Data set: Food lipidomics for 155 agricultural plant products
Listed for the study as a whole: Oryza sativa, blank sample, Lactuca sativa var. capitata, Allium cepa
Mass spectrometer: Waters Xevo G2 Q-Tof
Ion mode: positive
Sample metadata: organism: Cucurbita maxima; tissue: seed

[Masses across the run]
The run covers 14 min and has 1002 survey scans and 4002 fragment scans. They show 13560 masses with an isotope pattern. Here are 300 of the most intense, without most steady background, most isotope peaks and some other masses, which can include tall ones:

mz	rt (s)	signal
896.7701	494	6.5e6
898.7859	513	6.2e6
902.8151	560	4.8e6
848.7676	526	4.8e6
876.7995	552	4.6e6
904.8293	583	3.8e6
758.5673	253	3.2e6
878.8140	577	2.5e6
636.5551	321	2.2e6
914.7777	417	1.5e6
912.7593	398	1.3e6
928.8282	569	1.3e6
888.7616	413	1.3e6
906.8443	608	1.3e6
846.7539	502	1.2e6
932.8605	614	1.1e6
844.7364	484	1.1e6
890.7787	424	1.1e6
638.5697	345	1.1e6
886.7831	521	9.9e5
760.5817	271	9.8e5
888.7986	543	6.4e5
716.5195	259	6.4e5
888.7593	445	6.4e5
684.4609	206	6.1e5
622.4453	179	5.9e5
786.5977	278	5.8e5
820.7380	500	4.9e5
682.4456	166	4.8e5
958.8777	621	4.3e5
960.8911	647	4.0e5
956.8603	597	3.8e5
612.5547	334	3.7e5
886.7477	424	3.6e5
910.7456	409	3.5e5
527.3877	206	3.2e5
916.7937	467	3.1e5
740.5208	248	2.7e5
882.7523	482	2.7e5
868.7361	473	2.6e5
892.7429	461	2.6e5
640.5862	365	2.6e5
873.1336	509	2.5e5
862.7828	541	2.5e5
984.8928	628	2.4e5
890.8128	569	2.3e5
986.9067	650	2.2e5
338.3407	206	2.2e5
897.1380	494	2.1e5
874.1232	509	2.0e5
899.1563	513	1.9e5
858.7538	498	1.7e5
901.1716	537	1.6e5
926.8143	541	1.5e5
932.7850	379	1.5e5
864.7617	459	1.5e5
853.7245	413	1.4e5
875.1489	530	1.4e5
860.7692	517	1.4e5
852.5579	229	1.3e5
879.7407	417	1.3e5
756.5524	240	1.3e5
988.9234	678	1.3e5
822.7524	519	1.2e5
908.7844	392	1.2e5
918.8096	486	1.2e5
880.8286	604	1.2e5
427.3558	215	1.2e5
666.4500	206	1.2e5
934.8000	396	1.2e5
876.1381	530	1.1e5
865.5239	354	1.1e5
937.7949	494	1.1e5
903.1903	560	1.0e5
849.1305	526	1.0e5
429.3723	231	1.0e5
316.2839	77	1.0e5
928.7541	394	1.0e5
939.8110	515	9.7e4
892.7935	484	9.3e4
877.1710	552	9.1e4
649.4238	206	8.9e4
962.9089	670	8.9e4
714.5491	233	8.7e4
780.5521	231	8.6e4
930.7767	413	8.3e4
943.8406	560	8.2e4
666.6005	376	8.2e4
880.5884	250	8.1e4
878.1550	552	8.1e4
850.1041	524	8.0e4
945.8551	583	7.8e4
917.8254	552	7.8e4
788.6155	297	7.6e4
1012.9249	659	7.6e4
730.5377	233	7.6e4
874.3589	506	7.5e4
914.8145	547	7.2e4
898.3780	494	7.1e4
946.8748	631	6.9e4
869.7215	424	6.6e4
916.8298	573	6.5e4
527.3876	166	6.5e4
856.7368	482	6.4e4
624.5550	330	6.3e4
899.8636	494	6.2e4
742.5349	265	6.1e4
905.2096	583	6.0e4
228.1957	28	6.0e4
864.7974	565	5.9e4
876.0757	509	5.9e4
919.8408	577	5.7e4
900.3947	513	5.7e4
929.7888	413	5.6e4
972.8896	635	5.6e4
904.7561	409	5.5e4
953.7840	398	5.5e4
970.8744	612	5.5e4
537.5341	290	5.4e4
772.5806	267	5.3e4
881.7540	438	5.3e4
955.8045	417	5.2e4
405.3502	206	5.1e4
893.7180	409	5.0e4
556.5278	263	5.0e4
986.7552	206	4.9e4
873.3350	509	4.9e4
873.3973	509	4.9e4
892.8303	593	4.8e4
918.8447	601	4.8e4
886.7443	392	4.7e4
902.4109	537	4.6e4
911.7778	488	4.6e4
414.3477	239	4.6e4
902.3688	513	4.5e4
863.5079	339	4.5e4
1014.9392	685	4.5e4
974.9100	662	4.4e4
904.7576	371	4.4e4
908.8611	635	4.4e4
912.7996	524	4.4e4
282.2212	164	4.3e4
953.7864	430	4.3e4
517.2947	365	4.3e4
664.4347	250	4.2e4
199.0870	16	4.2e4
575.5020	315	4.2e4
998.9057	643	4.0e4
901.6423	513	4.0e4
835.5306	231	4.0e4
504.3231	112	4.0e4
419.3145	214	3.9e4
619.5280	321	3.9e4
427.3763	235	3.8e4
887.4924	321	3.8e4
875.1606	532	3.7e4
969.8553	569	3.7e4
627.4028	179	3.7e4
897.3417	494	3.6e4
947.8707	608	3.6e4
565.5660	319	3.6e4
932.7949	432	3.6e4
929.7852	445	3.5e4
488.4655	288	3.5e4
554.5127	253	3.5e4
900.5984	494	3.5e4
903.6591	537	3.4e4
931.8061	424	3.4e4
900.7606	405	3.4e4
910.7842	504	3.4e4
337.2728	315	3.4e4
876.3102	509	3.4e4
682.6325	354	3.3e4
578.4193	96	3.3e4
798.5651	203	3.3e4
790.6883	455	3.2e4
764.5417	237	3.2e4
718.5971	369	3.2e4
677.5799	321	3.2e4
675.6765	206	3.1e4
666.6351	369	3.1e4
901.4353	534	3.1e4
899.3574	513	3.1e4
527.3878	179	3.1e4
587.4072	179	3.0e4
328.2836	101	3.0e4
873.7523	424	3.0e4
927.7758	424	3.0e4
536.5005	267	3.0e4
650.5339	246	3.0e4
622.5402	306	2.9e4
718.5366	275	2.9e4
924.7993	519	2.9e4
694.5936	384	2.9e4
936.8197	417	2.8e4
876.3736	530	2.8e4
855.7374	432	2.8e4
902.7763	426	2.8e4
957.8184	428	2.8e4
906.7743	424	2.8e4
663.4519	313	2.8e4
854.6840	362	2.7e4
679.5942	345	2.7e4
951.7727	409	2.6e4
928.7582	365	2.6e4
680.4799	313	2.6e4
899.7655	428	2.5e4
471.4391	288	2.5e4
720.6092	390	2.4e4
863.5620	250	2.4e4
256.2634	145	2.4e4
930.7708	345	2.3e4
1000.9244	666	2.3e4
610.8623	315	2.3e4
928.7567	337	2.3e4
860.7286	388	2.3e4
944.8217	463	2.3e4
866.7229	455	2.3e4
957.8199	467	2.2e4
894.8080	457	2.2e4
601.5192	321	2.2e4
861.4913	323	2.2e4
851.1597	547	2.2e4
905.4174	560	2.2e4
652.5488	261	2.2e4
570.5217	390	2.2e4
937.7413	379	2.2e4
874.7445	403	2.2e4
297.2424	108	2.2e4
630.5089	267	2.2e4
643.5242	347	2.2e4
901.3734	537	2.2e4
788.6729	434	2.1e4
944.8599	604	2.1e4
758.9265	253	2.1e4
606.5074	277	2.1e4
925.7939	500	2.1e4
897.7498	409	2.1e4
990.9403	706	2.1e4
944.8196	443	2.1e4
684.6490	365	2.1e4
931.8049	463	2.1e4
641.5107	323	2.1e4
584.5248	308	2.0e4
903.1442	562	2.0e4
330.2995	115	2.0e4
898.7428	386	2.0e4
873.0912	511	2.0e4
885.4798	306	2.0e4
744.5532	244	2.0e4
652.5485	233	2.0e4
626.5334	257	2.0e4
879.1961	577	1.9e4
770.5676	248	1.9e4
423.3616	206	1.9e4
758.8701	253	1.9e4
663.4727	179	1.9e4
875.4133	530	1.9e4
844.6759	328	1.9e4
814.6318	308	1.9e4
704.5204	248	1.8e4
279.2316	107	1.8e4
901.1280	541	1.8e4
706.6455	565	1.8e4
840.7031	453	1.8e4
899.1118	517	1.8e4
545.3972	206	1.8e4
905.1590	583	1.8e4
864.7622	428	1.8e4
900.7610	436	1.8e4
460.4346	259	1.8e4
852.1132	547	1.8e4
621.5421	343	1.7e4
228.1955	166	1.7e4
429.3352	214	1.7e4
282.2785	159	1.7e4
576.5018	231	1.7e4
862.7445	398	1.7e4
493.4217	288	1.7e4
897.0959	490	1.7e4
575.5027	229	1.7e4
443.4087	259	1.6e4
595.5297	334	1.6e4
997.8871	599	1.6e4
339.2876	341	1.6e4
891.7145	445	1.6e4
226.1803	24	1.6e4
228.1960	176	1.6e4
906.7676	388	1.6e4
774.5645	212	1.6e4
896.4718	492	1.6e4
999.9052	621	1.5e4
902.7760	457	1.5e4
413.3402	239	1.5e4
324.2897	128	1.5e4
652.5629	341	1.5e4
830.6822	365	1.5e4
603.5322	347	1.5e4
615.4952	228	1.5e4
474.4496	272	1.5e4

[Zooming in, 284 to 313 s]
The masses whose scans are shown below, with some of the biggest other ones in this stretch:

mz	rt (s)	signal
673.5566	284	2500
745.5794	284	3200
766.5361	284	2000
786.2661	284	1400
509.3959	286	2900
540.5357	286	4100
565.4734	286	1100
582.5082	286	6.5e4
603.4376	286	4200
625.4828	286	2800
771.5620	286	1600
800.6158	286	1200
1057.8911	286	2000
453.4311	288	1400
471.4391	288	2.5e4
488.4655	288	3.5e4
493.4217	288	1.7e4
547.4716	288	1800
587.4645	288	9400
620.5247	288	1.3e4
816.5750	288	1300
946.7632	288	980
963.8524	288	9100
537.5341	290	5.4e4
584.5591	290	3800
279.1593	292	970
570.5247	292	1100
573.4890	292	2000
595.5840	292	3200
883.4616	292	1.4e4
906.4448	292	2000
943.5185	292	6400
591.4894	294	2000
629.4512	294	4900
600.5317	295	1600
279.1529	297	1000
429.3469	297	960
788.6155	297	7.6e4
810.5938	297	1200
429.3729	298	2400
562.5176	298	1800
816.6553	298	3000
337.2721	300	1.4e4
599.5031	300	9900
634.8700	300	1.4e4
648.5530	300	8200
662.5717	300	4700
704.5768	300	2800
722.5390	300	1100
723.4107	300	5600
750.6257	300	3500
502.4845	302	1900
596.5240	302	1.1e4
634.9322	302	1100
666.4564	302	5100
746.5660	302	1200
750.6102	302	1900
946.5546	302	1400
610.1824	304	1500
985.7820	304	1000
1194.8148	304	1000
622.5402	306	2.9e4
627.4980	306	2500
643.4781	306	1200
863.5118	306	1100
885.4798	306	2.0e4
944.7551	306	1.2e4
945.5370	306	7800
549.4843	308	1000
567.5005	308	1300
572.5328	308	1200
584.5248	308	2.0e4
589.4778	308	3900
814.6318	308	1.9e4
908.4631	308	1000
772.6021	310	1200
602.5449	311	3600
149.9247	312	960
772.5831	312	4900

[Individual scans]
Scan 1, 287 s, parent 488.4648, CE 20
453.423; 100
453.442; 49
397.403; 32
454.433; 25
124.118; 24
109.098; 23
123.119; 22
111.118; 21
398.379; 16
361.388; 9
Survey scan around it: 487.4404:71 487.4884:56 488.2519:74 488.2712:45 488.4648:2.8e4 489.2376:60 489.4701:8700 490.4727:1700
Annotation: Best ion formula, uncertain: C29H62NO4+. Much of the strong signal is not assigned to this ion.

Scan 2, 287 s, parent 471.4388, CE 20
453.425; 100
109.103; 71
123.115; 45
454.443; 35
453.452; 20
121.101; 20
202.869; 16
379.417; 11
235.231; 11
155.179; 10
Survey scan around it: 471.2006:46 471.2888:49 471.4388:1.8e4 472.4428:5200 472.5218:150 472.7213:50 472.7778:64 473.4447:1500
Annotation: Best ion formula, uncertain: C29H59O4+. Much of the strong signal is not assigned to this ion.

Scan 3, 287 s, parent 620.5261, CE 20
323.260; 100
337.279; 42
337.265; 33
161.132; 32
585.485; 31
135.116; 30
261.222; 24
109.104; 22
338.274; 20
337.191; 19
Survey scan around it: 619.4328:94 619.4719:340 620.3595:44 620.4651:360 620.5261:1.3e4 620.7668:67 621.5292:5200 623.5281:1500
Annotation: Best ion formula, uncertain: C38H70NO5+.
Peak formulas, by exact mass: 135.116 = C10H15+ | 161.132 = C12H17+ | 261.222 = C18H29O+ | 323.260 = C20H35O3+ | 585.485 = C38H65O4+ (loss of H2O + NH3)

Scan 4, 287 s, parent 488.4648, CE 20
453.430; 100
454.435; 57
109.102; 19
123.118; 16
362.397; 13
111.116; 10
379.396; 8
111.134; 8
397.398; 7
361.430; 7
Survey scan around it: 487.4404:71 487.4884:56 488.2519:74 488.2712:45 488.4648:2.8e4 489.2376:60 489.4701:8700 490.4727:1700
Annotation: A weak lead: MG 26:0, C29H58O4, [M+NH4]+.
Peak formulas, by exact mass: 109.102 = C8H13+ | 111.116 = C8H15+ | 123.118 = C9H15+ | 379.396 = C26H51O+ | 453.430 = C29H57O3+ (loss of H2O + NH3)

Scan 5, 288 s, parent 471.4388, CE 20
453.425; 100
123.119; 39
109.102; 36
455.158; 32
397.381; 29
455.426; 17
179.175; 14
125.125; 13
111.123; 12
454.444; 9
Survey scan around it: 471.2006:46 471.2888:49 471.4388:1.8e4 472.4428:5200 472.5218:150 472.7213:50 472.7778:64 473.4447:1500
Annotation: Best ion formula, uncertain: C29H59O4+.

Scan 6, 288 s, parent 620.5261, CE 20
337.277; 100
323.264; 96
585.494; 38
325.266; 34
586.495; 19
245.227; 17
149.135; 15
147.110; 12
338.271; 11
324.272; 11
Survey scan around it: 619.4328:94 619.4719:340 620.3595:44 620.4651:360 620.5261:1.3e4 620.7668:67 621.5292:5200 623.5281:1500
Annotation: Best ion formula, uncertain: C38H70NO5+. A better scan would help confirm this.

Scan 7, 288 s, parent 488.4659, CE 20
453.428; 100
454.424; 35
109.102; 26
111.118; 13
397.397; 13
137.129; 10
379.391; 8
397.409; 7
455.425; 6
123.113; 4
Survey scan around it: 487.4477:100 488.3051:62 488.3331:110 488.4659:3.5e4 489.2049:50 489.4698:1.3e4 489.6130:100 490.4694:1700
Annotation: Best ion formula, uncertain: C29H62NO4+.
Peak formulas, by exact mass: 109.102 = C8H13+ | 379.391 = C26H51O+ | 453.428 = C29H57O3+ (loss of H2O + NH3) | 454.424 = C28H56NO3+

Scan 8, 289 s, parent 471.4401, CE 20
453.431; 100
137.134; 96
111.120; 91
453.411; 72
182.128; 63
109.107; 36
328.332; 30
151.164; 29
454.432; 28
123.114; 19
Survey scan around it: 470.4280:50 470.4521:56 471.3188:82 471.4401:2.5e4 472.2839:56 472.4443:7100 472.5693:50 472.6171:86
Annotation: A weak lead: MG 26:0, C29H58O4, [M+H]+. Much of the strong signal is not assigned to this ion.

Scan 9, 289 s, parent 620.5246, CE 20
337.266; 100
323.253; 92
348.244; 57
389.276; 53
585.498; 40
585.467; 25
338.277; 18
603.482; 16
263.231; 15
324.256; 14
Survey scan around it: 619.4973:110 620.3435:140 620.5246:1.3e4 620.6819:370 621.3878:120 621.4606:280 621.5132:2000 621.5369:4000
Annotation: Best ion formula, uncertain: C38H70NO5+. A better scan would help confirm this. Much of the strong signal is not assigned to this ion.

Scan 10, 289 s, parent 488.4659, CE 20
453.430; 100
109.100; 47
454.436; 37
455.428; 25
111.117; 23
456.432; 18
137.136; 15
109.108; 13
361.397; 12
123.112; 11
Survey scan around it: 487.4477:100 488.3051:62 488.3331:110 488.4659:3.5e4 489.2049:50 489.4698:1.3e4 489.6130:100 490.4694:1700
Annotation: A weak lead: MG 26:0, C29H58O4, [M+NH4]+.
Peak formulas, by exact mass: 109.100 = C8H13+ | 111.117 = C8H15+ | 453.430 = C29H57O3+ (loss of H2O + NH3)

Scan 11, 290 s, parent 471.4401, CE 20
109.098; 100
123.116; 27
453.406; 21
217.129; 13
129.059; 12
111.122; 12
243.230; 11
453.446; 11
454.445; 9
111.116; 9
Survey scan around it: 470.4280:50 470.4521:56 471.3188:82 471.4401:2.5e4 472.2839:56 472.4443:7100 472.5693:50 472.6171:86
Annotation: Best ion formula, uncertain: C29H59O4+. Another ion of the same compound would help confirm this. Much of the strong signal is not assigned to this ion.

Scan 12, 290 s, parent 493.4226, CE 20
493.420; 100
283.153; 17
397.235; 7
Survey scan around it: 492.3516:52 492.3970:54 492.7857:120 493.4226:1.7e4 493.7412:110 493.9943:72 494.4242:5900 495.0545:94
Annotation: Appears at about the same time as scan 4, and together they fit one molecule, C29H58O4, as [M+NH4]+ there and [M+Na]+ here. So this ion is probably C29H58NaO4+.

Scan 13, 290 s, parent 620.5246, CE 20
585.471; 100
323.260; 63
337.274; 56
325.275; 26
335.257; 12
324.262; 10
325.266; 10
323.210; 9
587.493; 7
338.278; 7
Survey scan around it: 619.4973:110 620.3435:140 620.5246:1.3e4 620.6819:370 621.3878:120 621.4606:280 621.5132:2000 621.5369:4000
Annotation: Best ion formula, uncertain: C38H70NO5+.
Peak formulas, by exact mass: 323.260 = C20H35O3+ | 325.275 = C20H37O3+ | 335.257 = C21H35O3+ | 337.274 = C21H37O3+

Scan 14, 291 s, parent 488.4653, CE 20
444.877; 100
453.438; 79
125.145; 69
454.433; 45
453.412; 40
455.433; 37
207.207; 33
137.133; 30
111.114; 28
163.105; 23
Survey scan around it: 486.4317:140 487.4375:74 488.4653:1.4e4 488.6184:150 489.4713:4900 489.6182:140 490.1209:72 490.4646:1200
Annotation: Best ion formula, uncertain: C29H62NO4+. A better scan would help confirm this. Much of the strong signal is not assigned to this ion.

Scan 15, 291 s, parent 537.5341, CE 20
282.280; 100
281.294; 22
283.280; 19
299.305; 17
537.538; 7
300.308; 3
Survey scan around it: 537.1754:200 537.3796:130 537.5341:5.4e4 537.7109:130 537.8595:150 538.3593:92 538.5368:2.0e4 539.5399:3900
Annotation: Tentatively N-[2-(hexadecanoylamino)ethyl]hexadecanamide, CCCCCCCCCCCCCCCC(=O)NCCNC(=O)CCCCCCCCCCCCCCC or a related isomer (C34H68N2O2, [M+H]+). Likely class: Fatty Acyls.
Peak formulas, by exact mass: 281.294 = C18H37N2+ | 282.280 = C18H36NO+ | 299.305 = C18H39N2O+ | 537.538 = precursor

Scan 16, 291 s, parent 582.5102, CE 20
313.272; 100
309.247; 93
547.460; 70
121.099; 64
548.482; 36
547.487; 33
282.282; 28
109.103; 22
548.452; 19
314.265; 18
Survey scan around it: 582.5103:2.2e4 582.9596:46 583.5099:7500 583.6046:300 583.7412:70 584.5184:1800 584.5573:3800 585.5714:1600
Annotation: Best ion formula, uncertain: C35H68NO5+.

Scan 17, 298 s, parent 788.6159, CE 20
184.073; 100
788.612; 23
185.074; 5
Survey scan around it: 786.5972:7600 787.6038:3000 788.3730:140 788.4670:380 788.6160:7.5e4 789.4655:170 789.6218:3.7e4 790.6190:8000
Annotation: Probably PC 36:1, C44H86NO8P, as [M+H]+.
Peak formulas, by exact mass: 184.073 = C5H15NO4P+ | 788.612 = precursor

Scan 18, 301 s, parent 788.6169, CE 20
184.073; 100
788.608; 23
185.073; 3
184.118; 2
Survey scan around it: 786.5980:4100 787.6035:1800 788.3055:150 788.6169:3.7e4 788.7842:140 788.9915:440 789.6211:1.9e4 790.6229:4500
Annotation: Lipid: PC 36:1 (C44H86NO8P, [M+H]+). Only the total of carbons and double bonds is known.
Peak formulas, by exact mass: 184.073 = C5H15NO4P+ | 788.608 = precursor

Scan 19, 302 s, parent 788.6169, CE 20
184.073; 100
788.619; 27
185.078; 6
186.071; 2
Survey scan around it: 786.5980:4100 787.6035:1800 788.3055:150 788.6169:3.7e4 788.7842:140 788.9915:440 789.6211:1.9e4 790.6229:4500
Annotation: PC 36:1, C44H86NO8P, [M+H]+; phosphatidylcholine by its class-specific fragments. Sum composition; the individual chains are not resolved.
Peak formulas, by exact mass: 184.073 = C5H15NO4P+ | 788.619 = precursor

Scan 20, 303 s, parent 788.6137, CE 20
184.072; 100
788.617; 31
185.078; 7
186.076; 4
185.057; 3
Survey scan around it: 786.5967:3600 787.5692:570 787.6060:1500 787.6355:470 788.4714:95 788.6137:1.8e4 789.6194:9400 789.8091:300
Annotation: Level 3: PC 36:1 | C44H86NO8P | [M+H]+. Only the total of carbons and double bonds is known.
Peak formulas, by exact mass: 184.072 = C5H15NO4P+ | 788.617 = precursor

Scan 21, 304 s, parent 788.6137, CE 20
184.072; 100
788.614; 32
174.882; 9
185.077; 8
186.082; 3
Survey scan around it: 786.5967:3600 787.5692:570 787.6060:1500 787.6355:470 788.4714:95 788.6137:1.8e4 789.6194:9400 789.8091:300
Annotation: phosphatidylcholine; PC 36:1; C44H86NO8P; [M+H]+.
Peak formulas, by exact mass: 788.614 = precursor

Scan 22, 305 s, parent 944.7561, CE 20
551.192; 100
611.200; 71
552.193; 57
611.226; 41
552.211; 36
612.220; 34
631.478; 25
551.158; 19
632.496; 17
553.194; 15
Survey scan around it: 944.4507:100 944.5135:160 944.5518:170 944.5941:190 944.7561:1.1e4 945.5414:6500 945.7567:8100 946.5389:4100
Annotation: Best ion formula, uncertain: C57H102NO9+. A better scan would help confirm this. Much of the strong signal is not assigned to this ion.

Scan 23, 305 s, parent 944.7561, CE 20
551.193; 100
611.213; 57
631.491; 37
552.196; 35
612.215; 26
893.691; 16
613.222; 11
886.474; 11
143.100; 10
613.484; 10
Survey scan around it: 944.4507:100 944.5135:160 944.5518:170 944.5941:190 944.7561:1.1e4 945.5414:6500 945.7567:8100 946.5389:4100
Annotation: Best ion formula, uncertain: C57H102NO9+. A better scan would help confirm this. Much of the strong signal is not assigned to this ion.

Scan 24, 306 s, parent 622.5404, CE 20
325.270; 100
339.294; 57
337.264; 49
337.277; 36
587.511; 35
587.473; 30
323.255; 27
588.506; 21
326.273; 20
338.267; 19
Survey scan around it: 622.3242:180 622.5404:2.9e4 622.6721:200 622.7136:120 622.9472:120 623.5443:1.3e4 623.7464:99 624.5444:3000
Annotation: The ion is C38H72NO5+.

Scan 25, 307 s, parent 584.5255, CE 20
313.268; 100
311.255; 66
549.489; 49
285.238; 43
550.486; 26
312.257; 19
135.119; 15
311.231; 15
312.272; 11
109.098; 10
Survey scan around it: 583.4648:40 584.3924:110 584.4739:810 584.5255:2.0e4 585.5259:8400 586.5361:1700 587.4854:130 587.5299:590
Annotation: The ion is C35H70NO5+. A better scan would help confirm this. Much of the strong signal is not assigned to this ion.

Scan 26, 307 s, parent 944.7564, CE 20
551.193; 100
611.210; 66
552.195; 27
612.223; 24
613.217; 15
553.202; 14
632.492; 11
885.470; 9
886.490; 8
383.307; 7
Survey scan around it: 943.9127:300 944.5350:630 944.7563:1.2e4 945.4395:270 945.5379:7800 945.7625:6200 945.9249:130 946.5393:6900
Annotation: Best ion formula, uncertain: C57H102NO9+. A better scan would help confirm this. Much of the strong signal is not assigned to this ion.

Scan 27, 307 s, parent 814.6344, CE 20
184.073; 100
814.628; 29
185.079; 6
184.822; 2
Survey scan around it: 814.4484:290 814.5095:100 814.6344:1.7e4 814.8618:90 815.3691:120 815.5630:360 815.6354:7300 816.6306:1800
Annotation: Level 3: PC 38:2 | C46H88NO8P | [M+H]+. Sum composition; the individual chains are not resolved.
Peak formulas, by exact mass: 184.073 = C5H15NO4P+ | 814.628 = precursor

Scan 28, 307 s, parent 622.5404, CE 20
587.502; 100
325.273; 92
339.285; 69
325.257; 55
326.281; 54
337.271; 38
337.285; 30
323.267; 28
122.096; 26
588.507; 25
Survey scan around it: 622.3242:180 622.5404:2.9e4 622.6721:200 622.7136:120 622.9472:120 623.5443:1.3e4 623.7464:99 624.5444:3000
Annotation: The ion is C38H72NO5+.
Peak formulas, by exact mass: 325.273 = C20H37O3+ | 587.502 = C38H67O4+ (loss of H2O + NH3)

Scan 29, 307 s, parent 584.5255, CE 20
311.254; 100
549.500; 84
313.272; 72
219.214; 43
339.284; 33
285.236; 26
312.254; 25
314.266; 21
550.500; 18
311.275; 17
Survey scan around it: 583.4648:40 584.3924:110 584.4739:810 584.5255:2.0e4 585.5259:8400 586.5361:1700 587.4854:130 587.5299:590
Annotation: Best ion formula, uncertain: C35H70NO5+. Much of the strong signal is not assigned to this ion.

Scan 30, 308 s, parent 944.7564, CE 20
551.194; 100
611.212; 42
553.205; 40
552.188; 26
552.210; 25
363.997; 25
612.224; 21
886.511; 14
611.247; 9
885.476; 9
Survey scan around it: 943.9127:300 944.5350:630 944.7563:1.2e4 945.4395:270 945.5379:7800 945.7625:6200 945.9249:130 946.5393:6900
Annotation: Best ion formula, uncertain: C57H102NO9+. A better scan would help confirm this. Much of the strong signal is not assigned to this ion.

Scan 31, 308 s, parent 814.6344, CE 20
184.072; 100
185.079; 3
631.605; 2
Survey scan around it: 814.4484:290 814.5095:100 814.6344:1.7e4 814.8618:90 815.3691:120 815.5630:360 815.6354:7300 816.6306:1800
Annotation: PC 38:2, C46H88NO8P, [M+H]+; phosphatidylcholine by its class-specific fragments.
Peak formulas, by exact mass: 184.072 = C5H15NO4P+

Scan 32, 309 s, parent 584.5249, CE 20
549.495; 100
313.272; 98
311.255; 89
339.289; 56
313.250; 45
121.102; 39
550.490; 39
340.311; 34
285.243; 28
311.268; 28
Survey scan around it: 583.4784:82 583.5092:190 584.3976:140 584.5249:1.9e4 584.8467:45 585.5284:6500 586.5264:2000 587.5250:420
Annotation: The ion is C35H70NO5+.

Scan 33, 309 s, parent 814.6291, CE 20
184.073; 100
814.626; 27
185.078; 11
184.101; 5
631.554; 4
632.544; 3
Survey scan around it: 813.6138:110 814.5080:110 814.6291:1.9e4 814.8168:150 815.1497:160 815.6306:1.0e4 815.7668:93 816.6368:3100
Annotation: PC 38:2, C46H88NO8P, [M+H]+; phosphatidylcholine by its class-specific fragments.
Peak formulas, by exact mass: 184.073 = C5H15NO4P+ | 814.626 = precursor

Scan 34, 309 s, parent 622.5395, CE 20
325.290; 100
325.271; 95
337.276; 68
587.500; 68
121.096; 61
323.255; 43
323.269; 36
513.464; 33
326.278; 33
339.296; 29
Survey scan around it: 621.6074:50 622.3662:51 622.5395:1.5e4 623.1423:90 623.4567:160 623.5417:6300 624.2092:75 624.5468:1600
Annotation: The ion is C38H72NO5+.

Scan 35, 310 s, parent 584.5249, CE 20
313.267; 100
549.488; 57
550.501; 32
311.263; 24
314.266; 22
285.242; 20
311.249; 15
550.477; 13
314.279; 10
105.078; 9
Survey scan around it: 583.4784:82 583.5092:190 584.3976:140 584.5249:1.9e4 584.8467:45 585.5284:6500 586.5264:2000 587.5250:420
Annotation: The ion is C35H70NO5+. Much of the strong signal is not assigned to this ion.

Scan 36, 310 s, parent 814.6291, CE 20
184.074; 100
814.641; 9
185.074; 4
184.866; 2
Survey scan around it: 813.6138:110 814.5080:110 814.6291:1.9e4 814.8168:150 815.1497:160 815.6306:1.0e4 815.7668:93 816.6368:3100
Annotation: Fragments are those of a phosphatidylcholine. Mass fits PC 38:2, C46H88NO8P, as [M+H]+.
Peak formulas, by exact mass: 184.074 = C5H15NO4P+ | 814.641 = precursor

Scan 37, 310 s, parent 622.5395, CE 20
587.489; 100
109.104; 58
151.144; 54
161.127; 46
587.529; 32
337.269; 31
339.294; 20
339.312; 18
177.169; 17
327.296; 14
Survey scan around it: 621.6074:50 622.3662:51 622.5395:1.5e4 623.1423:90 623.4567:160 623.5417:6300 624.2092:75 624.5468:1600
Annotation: Best ion formula, uncertain: C38H72NO5+. Much of the strong signal is not assigned to this ion.

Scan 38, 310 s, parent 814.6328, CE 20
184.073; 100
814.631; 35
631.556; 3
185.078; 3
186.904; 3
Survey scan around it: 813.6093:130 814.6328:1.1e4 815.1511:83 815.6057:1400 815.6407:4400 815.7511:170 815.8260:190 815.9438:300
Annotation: PC 38:2, C46H88NO8P, [M+H]+; phosphatidylcholine by its class-specific fragments.
Peak formulas, by exact mass: 184.073 = C5H15NO4P+ | 814.631 = precursor

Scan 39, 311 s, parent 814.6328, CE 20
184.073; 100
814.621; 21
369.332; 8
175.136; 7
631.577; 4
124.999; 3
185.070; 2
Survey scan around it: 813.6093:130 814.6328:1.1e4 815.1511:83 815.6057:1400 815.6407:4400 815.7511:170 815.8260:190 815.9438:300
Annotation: [M+H]+ of PC 38:2, C46H88NO8P (rule-based lipid annotation). Only the total of carbons and double bonds is known.
Peak formulas, by exact mass: 184.073 = C5H15NO4P+

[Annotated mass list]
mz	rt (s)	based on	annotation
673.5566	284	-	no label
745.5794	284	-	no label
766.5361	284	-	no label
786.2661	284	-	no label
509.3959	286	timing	probably [M+K]+ of the molecule that gives 488.4655 (tentatively MG 26:0)
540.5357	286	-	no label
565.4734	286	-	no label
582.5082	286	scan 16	tentatively C35H68NO5+, which with 587.4645, 603.4376 and 547.4716 fits [M+NH4]+ of C35H64O5
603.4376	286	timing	probably [M+K]+ of the molecule that gives 582.5082 (tentatively C35H64O5)
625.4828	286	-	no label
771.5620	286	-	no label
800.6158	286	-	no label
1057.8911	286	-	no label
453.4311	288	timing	probably [M+H-H2O]+ of the molecule that gives 488.4655 (tentatively MG 26:0)
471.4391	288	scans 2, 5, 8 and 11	tentatively MG 26:0, C29H58O4 [M+H]+ (the spectrum may be mixed)
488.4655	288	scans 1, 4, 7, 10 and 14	tentatively MG 26:0, C29H58O4 [M+NH4]+
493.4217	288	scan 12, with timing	probably [M+Na]+ of the molecule that gives 488.4655 (tentatively MG 26:0)
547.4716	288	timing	probably [M+H-H2O]+ of the molecule that gives 582.5082 (tentatively C35H64O5)
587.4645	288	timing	probably [M+Na]+ of the molecule that gives 582.5082 (tentatively C35H64O5)
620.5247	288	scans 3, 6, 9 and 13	tentatively C38H70NO5+
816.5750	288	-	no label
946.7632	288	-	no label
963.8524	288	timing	probably [2M+Na]+ of the molecule that gives 488.4655 (tentatively MG 26:0)
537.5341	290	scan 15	tentatively N-[2-(hexadecanoylamino)ethyl]hexadecanamide or an isomer, C34H68N2O2 [M+H]+, usually a lab contaminant
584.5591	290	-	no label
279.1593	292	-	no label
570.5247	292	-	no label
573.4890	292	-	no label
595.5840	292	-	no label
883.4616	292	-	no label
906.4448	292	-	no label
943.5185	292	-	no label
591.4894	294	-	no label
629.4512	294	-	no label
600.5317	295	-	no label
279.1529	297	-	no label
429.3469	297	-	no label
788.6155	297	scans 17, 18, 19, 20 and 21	likely PC 36:1, C44H86NO8P [M+H]+
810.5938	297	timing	probably [M+Na]+ of the molecule that gives 788.6155 (likely PC 36:1)
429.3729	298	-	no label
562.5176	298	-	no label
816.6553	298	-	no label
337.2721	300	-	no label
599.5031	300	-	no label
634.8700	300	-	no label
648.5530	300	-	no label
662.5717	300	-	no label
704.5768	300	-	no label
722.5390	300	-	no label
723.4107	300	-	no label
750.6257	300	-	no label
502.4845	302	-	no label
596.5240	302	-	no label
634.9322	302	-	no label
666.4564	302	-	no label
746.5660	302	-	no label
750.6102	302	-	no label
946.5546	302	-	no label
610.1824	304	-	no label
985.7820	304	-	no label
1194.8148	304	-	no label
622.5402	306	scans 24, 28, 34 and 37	probably C38H72NO5+
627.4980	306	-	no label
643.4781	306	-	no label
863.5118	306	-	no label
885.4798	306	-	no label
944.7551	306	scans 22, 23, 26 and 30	tentatively C57H102NO9+ (the spectrum may be mixed)
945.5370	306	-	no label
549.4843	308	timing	probably [M+H-H2O]+ of the molecule that gives 584.5248 (C35H66O5)
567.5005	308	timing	probably [M+H]+ of the molecule that gives 584.5248 (C35H66O5)
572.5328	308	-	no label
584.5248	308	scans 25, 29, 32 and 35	probably C35H70NO5+ (the spectrum may be mixed), which with 567.5005, 589.4778 and 549.4843 fits [M+NH4]+ of C35H66O5
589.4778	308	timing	probably [M+Na]+ of the molecule that gives 584.5248 (C35H66O5)
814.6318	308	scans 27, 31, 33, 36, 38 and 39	PC 38:2, C46H88NO8P [M+H]+
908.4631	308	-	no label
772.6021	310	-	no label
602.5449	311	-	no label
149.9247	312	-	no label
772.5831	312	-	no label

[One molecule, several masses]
- At 286 s, 4 masses probably come from one molecule, C35H64O5: 582.5082 [M+NH4]+, 587.4645 [M+Na]+, 603.4376 [M+K]+ and 547.4716 [M+H-H2O]+.
- At 288 s, 5 masses probably come from one molecule, tentatively MG 26:0 (C29H58O4): 488.4655 [M+NH4]+, 493.4217 [M+Na]+, 509.3959 [M+K]+, 453.4311 [M+H-H2O]+ and 963.8524 [2M+Na]+.
- At 297 s, 2 masses probably come from one molecule, likely PC 36:1 (C44H86NO8P): 788.6155 [M+H]+ and 810.5938 [M+Na]+.
- At 308 s, 4 masses probably come from one molecule, C35H66O5: 584.5248 [M+NH4]+, 567.5005 [M+H]+, 589.4778 [M+Na]+ and 549.4843 [M+H-H2O]+.